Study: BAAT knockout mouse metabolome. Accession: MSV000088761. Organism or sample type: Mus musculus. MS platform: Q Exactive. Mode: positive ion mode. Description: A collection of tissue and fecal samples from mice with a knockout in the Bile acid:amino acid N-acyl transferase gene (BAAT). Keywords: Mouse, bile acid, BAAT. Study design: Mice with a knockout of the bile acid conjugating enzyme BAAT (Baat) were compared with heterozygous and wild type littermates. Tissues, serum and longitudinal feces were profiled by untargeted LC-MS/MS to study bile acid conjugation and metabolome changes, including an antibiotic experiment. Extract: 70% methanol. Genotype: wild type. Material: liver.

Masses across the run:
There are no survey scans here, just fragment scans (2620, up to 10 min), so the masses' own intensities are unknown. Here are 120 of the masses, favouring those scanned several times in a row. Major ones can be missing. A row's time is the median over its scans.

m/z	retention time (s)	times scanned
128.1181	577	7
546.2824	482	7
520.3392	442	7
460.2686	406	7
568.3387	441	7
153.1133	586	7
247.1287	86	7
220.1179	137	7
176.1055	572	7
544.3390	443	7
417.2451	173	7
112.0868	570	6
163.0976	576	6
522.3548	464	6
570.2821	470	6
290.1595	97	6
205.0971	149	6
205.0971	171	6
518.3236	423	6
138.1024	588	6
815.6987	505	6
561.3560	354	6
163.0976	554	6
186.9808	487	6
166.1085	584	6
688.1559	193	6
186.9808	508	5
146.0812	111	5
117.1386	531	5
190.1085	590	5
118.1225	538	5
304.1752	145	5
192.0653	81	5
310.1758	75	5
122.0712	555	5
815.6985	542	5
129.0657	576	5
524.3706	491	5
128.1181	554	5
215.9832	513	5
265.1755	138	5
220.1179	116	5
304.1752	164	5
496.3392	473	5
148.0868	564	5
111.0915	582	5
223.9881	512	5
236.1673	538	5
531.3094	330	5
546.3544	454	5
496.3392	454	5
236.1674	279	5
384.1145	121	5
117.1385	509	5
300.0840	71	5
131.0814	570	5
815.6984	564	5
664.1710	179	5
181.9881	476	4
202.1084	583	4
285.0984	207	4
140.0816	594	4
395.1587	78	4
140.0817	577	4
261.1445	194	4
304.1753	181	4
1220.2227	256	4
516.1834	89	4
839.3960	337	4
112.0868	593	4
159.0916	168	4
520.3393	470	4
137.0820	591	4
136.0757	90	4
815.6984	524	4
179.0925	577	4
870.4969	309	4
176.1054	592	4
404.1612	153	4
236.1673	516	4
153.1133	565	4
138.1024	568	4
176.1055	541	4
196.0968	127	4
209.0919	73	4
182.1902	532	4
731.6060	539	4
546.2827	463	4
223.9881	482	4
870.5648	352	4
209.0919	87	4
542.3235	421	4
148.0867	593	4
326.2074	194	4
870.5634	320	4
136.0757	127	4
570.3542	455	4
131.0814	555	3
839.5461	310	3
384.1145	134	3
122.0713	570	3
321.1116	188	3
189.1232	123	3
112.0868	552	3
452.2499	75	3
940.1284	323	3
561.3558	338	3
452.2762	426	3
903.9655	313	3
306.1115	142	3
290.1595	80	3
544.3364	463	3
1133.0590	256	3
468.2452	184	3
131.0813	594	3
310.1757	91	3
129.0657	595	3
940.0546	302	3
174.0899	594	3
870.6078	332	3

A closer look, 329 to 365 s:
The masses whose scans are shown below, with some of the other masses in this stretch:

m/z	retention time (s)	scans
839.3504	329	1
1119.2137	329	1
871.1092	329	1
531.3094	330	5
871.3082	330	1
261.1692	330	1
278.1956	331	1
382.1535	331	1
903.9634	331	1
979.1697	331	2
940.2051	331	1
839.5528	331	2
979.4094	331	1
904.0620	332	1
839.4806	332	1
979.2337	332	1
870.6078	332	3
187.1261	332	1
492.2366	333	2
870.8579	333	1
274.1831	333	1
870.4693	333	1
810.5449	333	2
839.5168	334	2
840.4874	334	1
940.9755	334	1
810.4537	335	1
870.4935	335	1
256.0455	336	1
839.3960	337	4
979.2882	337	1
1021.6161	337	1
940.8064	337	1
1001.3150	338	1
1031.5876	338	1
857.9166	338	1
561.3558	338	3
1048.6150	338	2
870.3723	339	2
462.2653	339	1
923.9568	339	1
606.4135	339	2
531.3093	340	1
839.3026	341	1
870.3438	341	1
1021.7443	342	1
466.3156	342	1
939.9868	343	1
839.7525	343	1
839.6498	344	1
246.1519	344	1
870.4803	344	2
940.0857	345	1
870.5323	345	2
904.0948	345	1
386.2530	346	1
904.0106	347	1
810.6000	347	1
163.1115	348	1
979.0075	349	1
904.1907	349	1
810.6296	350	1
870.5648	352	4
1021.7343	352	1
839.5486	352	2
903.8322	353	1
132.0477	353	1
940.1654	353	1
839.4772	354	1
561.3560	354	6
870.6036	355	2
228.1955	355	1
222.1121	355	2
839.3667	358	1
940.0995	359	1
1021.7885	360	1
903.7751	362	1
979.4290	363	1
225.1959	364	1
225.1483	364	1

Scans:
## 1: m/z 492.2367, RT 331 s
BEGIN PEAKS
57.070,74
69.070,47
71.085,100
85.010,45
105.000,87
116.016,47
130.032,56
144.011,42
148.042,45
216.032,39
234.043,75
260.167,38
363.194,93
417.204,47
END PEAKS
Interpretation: Fragment formulas: 363.194 C16H31N2O5S+, 105.000 C3H5O2S+, 71.085 C5H11+. Ion C21H38N3O8S+, likely [M+H]+ of C21H37N3O8S; structure open. (p = 0.98). Likely class: Carboxylic acids and derivatives.
Chance of each structure for C21H37N3O8S [M+H]+: CCCCC(CC)COC(=O)CCSCC(NC(=O)CCC(N)C(=O)O)C(=O)NCC(=O)O (in silico) 0.13 | CCCCCCCCOC(=O)CCSCC(NC(=O)CCC(N)C(=O)O)C(=O)NCC(=O)O (in silico) 0.04 | other 0.83

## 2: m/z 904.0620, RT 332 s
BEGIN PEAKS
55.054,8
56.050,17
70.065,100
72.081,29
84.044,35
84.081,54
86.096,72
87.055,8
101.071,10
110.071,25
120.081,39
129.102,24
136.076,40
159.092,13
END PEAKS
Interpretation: Low-mass fragments fit 136.076 C8H10NO+, 120.081 C8H10N+, 86.096 C5H12N+, 84.081 C5H10N+, 70.065 C4H8N+. Possible markers: 136.076 (tyrosine immonium), 120.081 (phenylalanine immonium), 86.096 (leucine or isoleucine immonium). Formula: undetermined. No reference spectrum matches.

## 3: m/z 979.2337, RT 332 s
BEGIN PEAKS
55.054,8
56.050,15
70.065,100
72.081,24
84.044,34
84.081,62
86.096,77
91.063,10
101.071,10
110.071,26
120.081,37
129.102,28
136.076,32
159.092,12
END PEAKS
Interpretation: Low-mass fragments fit 120.081 C8H10N+, 86.096 C5H12N+, 84.081 C5H10N+, 84.044 C4H6NO+, 70.065 C4H8N+. Possible markers: 120.081 (phenylalanine immonium), 86.096 (leucine or isoleucine immonium), 84.081 (lysine or pipecolate immonium). Formula: undetermined. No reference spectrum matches.

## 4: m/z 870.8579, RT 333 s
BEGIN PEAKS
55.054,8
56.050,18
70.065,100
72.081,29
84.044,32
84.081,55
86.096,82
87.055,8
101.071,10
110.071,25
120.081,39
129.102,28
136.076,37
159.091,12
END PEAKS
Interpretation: Low-mass fragments fit 136.076 C8H10NO+, 120.081 C8H10N+, 86.096 C5H12N+, 84.081 C5H10N+, 70.065 C4H8N+. Possible markers: 136.076 (tyrosine immonium), 120.081 (phenylalanine immonium), 86.096 (leucine or isoleucine immonium). Formula: undetermined. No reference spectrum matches.

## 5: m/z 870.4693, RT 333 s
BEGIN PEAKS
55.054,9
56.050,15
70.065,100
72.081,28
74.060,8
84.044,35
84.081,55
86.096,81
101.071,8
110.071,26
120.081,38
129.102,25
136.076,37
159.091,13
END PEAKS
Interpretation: Low-mass fragments fit 136.076 C8H10NO+, 120.081 C8H10N+, 86.096 C5H12N+, 84.081 C5H10N+, 70.065 C4H8N+. Possible markers: 136.076 (tyrosine immonium), 120.081 (phenylalanine immonium), 86.096 (leucine or isoleucine immonium). Formula: undetermined. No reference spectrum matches.

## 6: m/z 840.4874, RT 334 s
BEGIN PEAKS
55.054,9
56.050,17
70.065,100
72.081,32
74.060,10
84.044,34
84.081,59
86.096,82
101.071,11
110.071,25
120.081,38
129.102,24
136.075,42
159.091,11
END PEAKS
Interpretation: Low-mass fragments fit 136.075 C8H10NO+, 120.081 C8H10N+, 86.096 C5H12N+, 84.081 C5H10N+, 70.065 C4H8N+. Possible markers: 136.075 (tyrosine immonium), 120.081 (phenylalanine immonium), 86.096 (leucine or isoleucine immonium). Formula: undetermined. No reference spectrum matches.

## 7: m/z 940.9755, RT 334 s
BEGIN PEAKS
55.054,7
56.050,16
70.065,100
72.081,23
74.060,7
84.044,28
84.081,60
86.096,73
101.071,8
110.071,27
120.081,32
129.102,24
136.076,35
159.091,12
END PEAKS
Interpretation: Low-mass fragments fit 136.076 C8H10NO+, 120.081 C8H10N+, 86.096 C5H12N+, 84.081 C5H10N+, 70.065 C4H8N+. Possible markers: 136.076 (tyrosine immonium), 120.081 (phenylalanine immonium), 86.096 (leucine or isoleucine immonium). Formula: undetermined. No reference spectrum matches.

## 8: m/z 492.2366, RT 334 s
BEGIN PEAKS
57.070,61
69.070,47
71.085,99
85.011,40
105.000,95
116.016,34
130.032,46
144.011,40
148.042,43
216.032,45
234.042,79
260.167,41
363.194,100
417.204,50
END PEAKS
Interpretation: Peaks explained: 363.194 C16H31N2O5S+, 105.000 C3H5O2S+, 71.085 C5H11+. Ion C21H38N3O8S+, likely [M+H]+ of C21H37N3O8S; structure open. (p = 0.99). Likely class: Carboxylic acids and derivatives.
Chance of each structure for C21H37N3O8S [M+H]+: CCCCC(CC)COC(=O)CCSCC(NC(=O)CCC(N)C(=O)O)C(=O)NCC(=O)O (in silico) 0.13 | CCCCCCCCOC(=O)CCSCC(NC(=O)CCC(N)C(=O)O)C(=O)NCC(=O)O (in silico) 0.04 | other 0.83

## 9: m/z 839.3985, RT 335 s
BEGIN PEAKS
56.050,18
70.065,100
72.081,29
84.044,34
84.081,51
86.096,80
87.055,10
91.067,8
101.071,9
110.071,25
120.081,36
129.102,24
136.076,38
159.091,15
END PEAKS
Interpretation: Low-mass fragments fit 136.076 C8H10NO+, 120.081 C8H10N+, 86.096 C5H12N+, 84.081 C5H10N+, 70.065 C4H8N+. Possible markers: 136.076 (tyrosine immonium), 120.081 (phenylalanine immonium), 86.096 (leucine or isoleucine immonium). Formula: undetermined. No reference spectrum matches.

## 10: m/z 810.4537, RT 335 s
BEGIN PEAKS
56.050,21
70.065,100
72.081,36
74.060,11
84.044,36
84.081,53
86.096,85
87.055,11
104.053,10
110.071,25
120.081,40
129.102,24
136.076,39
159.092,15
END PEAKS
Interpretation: Low-mass fragments fit 136.076 C8H10NO+, 120.081 C8H10N+, 86.096 C5H12N+, 84.081 C5H10N+, 70.065 C4H8N+. Possible markers: 136.076 (tyrosine immonium), 120.081 (phenylalanine immonium), 86.096 (leucine or isoleucine immonium). Formula: undetermined. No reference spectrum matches.

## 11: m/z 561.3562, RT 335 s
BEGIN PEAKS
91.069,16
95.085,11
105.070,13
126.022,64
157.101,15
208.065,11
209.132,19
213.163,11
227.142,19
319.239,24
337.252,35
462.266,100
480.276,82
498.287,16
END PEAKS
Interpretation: Assigned ions: 480.276 C26H42NO5S+, 462.266 C26H40NO4S+, 337.252 C16H37N2O3S+, 319.239 C19H31N2O2+, 227.142 C16H19O+, 126.022 C2H8NO3S+. Tentative composition C28H53N2O7S+. (p = 0.60)

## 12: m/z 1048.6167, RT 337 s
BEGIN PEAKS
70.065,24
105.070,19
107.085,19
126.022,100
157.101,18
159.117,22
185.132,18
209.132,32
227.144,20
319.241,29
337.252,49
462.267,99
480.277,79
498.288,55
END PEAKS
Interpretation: Ion formula C52H94N3O14S2+; adduct and structure open. Another ion of the same compound would help confirm this. (p = 0.95)

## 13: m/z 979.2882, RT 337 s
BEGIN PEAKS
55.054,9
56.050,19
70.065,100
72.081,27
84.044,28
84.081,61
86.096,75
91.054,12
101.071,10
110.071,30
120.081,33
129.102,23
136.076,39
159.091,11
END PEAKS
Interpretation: Low-mass fragments fit 136.076 C8H10NO+, 120.081 C8H10N+, 86.096 C5H12N+, 84.081 C5H10N+, 70.065 C4H8N+. Possible markers: 136.076 (tyrosine immonium), 120.081 (phenylalanine immonium), 86.096 (leucine or isoleucine immonium). Formula: undetermined. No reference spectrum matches.

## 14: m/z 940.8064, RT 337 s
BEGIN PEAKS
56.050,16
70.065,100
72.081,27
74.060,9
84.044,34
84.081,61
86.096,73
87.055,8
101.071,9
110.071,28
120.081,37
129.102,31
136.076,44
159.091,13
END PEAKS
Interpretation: Tentative composition C58H106N3O6+. Another ion of the same compound would help confirm this. (p = 0.71)

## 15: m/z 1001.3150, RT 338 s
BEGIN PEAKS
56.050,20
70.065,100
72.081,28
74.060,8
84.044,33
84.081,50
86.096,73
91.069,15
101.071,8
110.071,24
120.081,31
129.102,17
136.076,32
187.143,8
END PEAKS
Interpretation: Low-mass fragments fit 136.076 C8H10NO+, 86.096 C5H12N+, 84.081 C5H10N+, 84.044 C4H6NO+, 70.065 C4H8N+. Possible markers: 136.076 (tyrosine immonium), 86.096 (leucine or isoleucine immonium), 84.081 (lysine or pipecolate immonium). Formula: undetermined. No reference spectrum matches.

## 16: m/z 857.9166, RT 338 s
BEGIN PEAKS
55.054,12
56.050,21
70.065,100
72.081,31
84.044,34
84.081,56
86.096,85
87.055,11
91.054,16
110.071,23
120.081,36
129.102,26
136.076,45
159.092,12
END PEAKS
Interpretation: Low-mass fragments fit 136.076 C8H10NO+, 120.081 C8H10N+, 86.096 C5H12N+, 84.081 C5H10N+, 70.065 C4H8N+. Possible markers: 136.076 (tyrosine immonium), 120.081 (phenylalanine immonium), 86.096 (leucine or isoleucine immonium). Formula: undetermined. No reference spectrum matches.

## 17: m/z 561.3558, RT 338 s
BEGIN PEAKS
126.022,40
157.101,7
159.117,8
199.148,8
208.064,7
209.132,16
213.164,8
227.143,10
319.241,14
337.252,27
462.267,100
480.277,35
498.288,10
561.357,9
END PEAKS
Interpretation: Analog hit: Taurocholic acid | CC(CCC(=O)NCCS(=O)(=O)O)C1CCC2C3C(O)CC4CC(O)CCC4(C)C3CC(O)C12C | [M+NH4]+ | delta +28.0313 | +C2H4. Formula C28H49NO7S, [M+NH4]+. The scaffold is a hypothesis.

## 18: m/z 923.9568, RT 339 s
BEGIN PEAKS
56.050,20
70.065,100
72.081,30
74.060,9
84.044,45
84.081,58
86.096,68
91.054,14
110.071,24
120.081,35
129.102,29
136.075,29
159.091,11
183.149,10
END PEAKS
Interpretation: Low-mass fragments fit 120.081 C8H10N+, 86.096 C5H12N+, 84.081 C5H10N+, 84.044 C4H6NO+, 70.065 C4H8N+. Possible markers: 120.081 (phenylalanine immonium), 86.096 (leucine or isoleucine immonium), 84.081 (lysine or pipecolate immonium). Formula: undetermined. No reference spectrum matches.

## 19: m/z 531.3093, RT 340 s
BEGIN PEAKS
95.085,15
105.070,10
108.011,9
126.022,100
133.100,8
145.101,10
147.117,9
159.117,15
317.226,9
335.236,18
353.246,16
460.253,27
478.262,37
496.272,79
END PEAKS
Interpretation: Assigned ions: 496.272 C26H42NO6S+, 478.262 C26H40NO5S+, 159.117 C12H15+, 126.022 C2H8NO3S+. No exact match. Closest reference: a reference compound, CC(CCC(=O)O)C1CCC2C3C(O)CC4CC(NCCS(=O)(=O)O)CCC4(C)C3CCC12C ([M+NH4]+ 517.3306), shifted by +13.9793 (+O -H2). Formula C26H43NO7S, [M+NH4]+. The link is tentative.

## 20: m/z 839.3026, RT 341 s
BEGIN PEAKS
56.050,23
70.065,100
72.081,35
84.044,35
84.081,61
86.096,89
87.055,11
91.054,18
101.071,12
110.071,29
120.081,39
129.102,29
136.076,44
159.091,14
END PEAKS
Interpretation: Low-mass fragments fit 136.076 C8H10NO+, 120.081 C8H10N+, 86.096 C5H12N+, 84.081 C5H10N+, 70.065 C4H8N+. Possible markers: 136.076 (tyrosine immonium), 120.081 (phenylalanine immonium), 86.096 (leucine or isoleucine immonium). Formula: undetermined. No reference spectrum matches.

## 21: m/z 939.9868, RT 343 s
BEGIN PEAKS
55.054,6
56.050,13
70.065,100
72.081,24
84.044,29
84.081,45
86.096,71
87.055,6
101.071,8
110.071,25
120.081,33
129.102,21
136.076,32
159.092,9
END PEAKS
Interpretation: Low-mass fragments fit 136.076 C8H10NO+, 120.081 C8H10N+, 86.096 C5H12N+, 84.081 C5H10N+, 70.065 C4H8N+. Possible markers: 136.076 (tyrosine immonium), 120.081 (phenylalanine immonium), 86.096 (leucine or isoleucine immonium). Formula: undetermined. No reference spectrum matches.

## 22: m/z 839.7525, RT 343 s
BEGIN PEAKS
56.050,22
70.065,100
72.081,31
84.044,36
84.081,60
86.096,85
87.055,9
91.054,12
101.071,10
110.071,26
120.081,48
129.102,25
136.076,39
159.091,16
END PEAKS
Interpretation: Low-mass fragments fit 136.076 C8H10NO+, 120.081 C8H10N+, 86.096 C5H12N+, 84.081 C5H10N+, 70.065 C4H8N+. Possible markers: 136.076 (tyrosine immonium), 120.081 (phenylalanine immonium), 86.096 (leucine or isoleucine immonium). Formula: undetermined. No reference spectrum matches.

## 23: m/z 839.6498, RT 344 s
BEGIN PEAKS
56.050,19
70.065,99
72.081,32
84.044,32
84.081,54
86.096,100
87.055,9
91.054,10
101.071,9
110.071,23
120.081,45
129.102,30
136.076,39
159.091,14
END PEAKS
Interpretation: Low-mass fragments fit 136.076 C8H10NO+, 120.081 C8H10N+, 86.096 C5H12N+, 84.081 C5H10N+, 70.065 C4H8N+. Possible markers: 136.076 (tyrosine immonium), 120.081 (phenylalanine immonium), 86.096 (leucine or isoleucine immonium). Formula: undetermined. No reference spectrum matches.

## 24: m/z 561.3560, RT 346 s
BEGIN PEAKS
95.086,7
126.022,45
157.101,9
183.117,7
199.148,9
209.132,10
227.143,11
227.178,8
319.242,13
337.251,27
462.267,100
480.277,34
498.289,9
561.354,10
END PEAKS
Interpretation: Fragments: 480.277 C26H42NO5S+, 462.267 C26H40NO4S+, 126.022 C2H8NO3S+. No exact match. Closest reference: Taurocholic acid, CC(CCC(=O)NCCS(=O)(=O)O)C1CCC2C3C(O)CC4CC(O)CCC4(C)C3CC(O)C12C ([M+NH4]+ 533.3255), shifted by +28.0313 (+C2H4). Formula C28H49NO7S, [M+NH4]+. The link is tentative.

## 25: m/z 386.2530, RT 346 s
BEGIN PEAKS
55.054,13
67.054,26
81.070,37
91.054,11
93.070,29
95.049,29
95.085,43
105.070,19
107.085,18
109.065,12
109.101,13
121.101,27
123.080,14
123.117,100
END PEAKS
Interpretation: Fragment formulas: 123.117 C9H15+, 95.085 C7H11+, 95.049 C6H7O+, 81.070 C6H9+. Ion formula C20H36NO6+; adduct and structure open. (p = 1.00)

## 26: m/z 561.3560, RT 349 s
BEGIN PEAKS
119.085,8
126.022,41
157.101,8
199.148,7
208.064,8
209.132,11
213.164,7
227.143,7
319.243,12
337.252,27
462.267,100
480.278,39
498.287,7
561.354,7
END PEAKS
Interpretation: Fragment formulas: 480.278 C26H42NO5S+, 462.267 C26H40NO4S+, 126.022 C2H8NO3S+. Ion C28H53N2O7S+, likely [M+NH4]+ of C28H49NO7S; structure open. (p = 0.84). Likely class: Steroids and steroid derivatives.
Chance of each structure for C28H49NO7S [M+NH4]+: CCOC1CCC2(C)C(C1)CC(O)C1C2CC(O)C2(C)C(C(C)CCC(=O)NCCS(=O)(=O)O)CCC12 (in silico) 0.07 | CCOC1CC2CC(O)CCC2(C)C2CC(O)C3(C)C(C(C)CCC(=O)NCCS(=O)(=O)O)CCC3C12 (in silico) 0.06 | other 0.87

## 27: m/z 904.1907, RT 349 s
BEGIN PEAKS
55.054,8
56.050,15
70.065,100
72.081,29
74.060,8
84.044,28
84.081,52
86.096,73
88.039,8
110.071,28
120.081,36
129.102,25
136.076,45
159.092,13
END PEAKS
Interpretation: Low-mass fragments fit 136.076 C8H10NO+, 120.081 C8H10N+, 86.096 C5H12N+, 84.081 C5H10N+, 70.065 C4H8N+. Possible markers: 136.076 (tyrosine immonium), 120.081 (phenylalanine immonium), 86.096 (leucine or isoleucine immonium). Formula: undetermined. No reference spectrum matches.

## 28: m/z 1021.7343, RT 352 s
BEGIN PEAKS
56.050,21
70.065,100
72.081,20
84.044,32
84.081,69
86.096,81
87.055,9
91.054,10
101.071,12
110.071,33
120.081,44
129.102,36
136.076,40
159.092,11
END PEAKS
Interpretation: Low-mass fragments fit 136.076 C8H10NO+, 120.081 C8H10N+, 86.096 C5H12N+, 84.081 C5H10N+, 70.065 C4H8N+. Possible markers: 136.076 (tyrosine immonium), 120.081 (phenylalanine immonium), 86.096 (leucine or isoleucine immonium). Formula: undetermined. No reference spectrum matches.

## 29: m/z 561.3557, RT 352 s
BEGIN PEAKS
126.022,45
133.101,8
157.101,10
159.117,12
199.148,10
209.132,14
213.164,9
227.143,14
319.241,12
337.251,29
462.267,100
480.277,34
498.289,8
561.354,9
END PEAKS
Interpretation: Peaks explained: 480.277 C26H42NO5S+, 462.267 C26H40NO4S+, 126.022 C2H8NO3S+. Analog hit: Taurocholic acid | CC(CCC(=O)NCCS(=O)(=O)O)C1CCC2C3C(O)CC4CC(O)CCC4(C)C3CC(O)C12C | [M+NH4]+ | delta +28.0313 | +C2H4. Formula C28H49NO7S, [M+NH4]+. The scaffold is a hypothesis.

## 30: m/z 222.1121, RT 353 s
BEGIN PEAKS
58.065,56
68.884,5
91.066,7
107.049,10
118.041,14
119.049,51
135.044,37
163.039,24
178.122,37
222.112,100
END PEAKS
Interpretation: Fragment formulas: 178.122 C11H16NO+, 135.044 C8H7O2+, 119.049 C8H7O+, 58.065 C3H8N+. Ion formula C12H16NO3+; adduct and structure open. (p = 1.00)

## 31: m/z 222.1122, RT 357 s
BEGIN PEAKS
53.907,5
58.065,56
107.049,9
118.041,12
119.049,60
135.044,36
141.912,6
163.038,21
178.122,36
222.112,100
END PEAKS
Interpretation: Peaks explained: 178.122 C11H16NO+, 135.044 C8H7O2+, 119.049 C8H7O+, 58.065 C3H8N+. Ion formula C12H16NO3+; adduct and structure open. (p = 1.00)

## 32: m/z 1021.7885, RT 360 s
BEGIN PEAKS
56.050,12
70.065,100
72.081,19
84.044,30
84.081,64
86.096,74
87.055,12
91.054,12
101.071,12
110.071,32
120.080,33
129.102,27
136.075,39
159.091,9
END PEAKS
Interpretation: Low-mass fragments fit 136.075 C8H10NO+, 120.080 C8H10N+, 86.096 C5H12N+, 84.081 C5H10N+, 70.065 C4H8N+. Possible markers: 136.075 (tyrosine immonium), 120.080 (phenylalanine immonium), 86.096 (leucine or isoleucine immonium). Formula: undetermined. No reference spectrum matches.

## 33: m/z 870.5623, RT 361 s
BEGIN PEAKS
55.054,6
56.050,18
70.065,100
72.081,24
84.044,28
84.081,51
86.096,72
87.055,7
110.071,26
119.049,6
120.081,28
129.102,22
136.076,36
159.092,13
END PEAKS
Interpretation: Low-mass fragments fit 136.076 C8H10NO+, 120.081 C8H10N+, 86.096 C5H12N+, 84.081 C5H10N+, 70.065 C4H8N+. Possible markers: 136.076 (tyrosine immonium), 120.081 (phenylalanine immonium), 86.096 (leucine or isoleucine immonium). Formula: undetermined. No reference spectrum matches.

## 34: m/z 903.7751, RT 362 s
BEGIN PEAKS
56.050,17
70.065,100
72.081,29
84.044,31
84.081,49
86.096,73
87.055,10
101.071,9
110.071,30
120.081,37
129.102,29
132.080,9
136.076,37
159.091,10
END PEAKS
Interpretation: Low-mass fragments fit 136.076 C8H10NO+, 120.081 C8H10N+, 86.096 C5H12N+, 84.081 C5H10N+, 70.065 C4H8N+. Possible markers: 136.076 (tyrosine immonium), 120.081 (phenylalanine immonium), 86.096 (leucine or isoleucine immonium). Formula: undetermined. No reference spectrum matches.

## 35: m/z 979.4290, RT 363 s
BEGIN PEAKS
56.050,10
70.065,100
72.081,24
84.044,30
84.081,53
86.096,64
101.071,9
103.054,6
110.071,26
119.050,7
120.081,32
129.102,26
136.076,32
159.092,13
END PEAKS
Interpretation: Low-mass fragments fit 136.076 C8H10NO+, 120.081 C8H10N+, 86.096 C5H12N+, 84.081 C5H10N+, 70.065 C4H8N+. Possible markers: 136.076 (tyrosine immonium), 120.081 (phenylalanine immonium), 86.096 (leucine or isoleucine immonium). Formula: undetermined. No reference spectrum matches.

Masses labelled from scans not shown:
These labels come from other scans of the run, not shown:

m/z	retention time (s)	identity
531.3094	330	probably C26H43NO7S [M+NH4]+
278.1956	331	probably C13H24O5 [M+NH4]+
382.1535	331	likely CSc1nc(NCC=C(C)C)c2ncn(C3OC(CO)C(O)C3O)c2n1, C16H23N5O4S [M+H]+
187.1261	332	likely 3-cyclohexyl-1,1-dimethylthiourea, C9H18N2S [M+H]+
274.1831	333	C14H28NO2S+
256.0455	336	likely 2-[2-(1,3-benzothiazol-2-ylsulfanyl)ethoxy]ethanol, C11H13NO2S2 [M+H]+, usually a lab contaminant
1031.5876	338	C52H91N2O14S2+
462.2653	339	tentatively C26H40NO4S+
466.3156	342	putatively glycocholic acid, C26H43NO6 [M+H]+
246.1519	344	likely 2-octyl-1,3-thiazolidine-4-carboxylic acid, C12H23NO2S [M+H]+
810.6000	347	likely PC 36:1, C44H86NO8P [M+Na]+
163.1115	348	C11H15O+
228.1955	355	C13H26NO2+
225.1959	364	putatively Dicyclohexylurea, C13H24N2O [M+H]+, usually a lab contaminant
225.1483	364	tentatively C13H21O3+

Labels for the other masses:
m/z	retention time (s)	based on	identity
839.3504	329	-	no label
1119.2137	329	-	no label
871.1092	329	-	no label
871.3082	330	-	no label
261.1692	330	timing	probably [M+H]+ of the molecule that gives 278.1956 (C13H24O5)
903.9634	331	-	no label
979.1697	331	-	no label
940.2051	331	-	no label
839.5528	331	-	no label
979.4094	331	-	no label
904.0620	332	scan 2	no label
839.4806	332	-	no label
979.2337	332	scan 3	no label
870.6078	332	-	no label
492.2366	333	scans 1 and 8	probably C21H37N3O8S [M+H]+
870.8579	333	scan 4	no label
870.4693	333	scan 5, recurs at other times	no label (perhaps background, or a peak's tail)
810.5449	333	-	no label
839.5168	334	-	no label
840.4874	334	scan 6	no label
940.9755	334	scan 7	no label
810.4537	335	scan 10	no label
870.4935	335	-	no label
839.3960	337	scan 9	no label
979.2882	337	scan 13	no label
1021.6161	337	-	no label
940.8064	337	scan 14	tentatively C58H106N3O6+
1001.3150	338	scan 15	no label
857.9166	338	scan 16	no label
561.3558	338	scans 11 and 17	probably C28H49NO7S [M+NH4]+
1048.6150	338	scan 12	probably C52H94N3O14S2+
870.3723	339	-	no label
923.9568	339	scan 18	no label
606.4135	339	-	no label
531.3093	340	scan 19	probably C26H43NO7S [M+NH4]+
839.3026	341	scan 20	no label
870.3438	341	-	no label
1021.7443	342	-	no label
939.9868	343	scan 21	no label
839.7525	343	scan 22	no label
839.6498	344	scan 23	no label
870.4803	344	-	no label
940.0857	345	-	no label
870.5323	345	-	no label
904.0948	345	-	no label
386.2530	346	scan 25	C20H36NO6+
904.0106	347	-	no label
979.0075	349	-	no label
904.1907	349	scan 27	no label
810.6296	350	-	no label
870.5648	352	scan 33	no label
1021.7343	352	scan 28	no label
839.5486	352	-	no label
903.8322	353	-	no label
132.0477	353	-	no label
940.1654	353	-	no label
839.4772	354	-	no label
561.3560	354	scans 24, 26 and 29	probably C28H49NO7S [M+NH4]+
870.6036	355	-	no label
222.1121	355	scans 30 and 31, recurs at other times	C12H16NO3+ (perhaps background, or a peak's tail)
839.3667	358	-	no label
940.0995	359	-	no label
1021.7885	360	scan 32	no label
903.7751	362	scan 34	no label
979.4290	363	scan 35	no label

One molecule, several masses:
- At 331 s, 2 masses probably come from one molecule, C13H24O5: 278.1956 [M+NH4]+ and 261.1692 [M+H]+.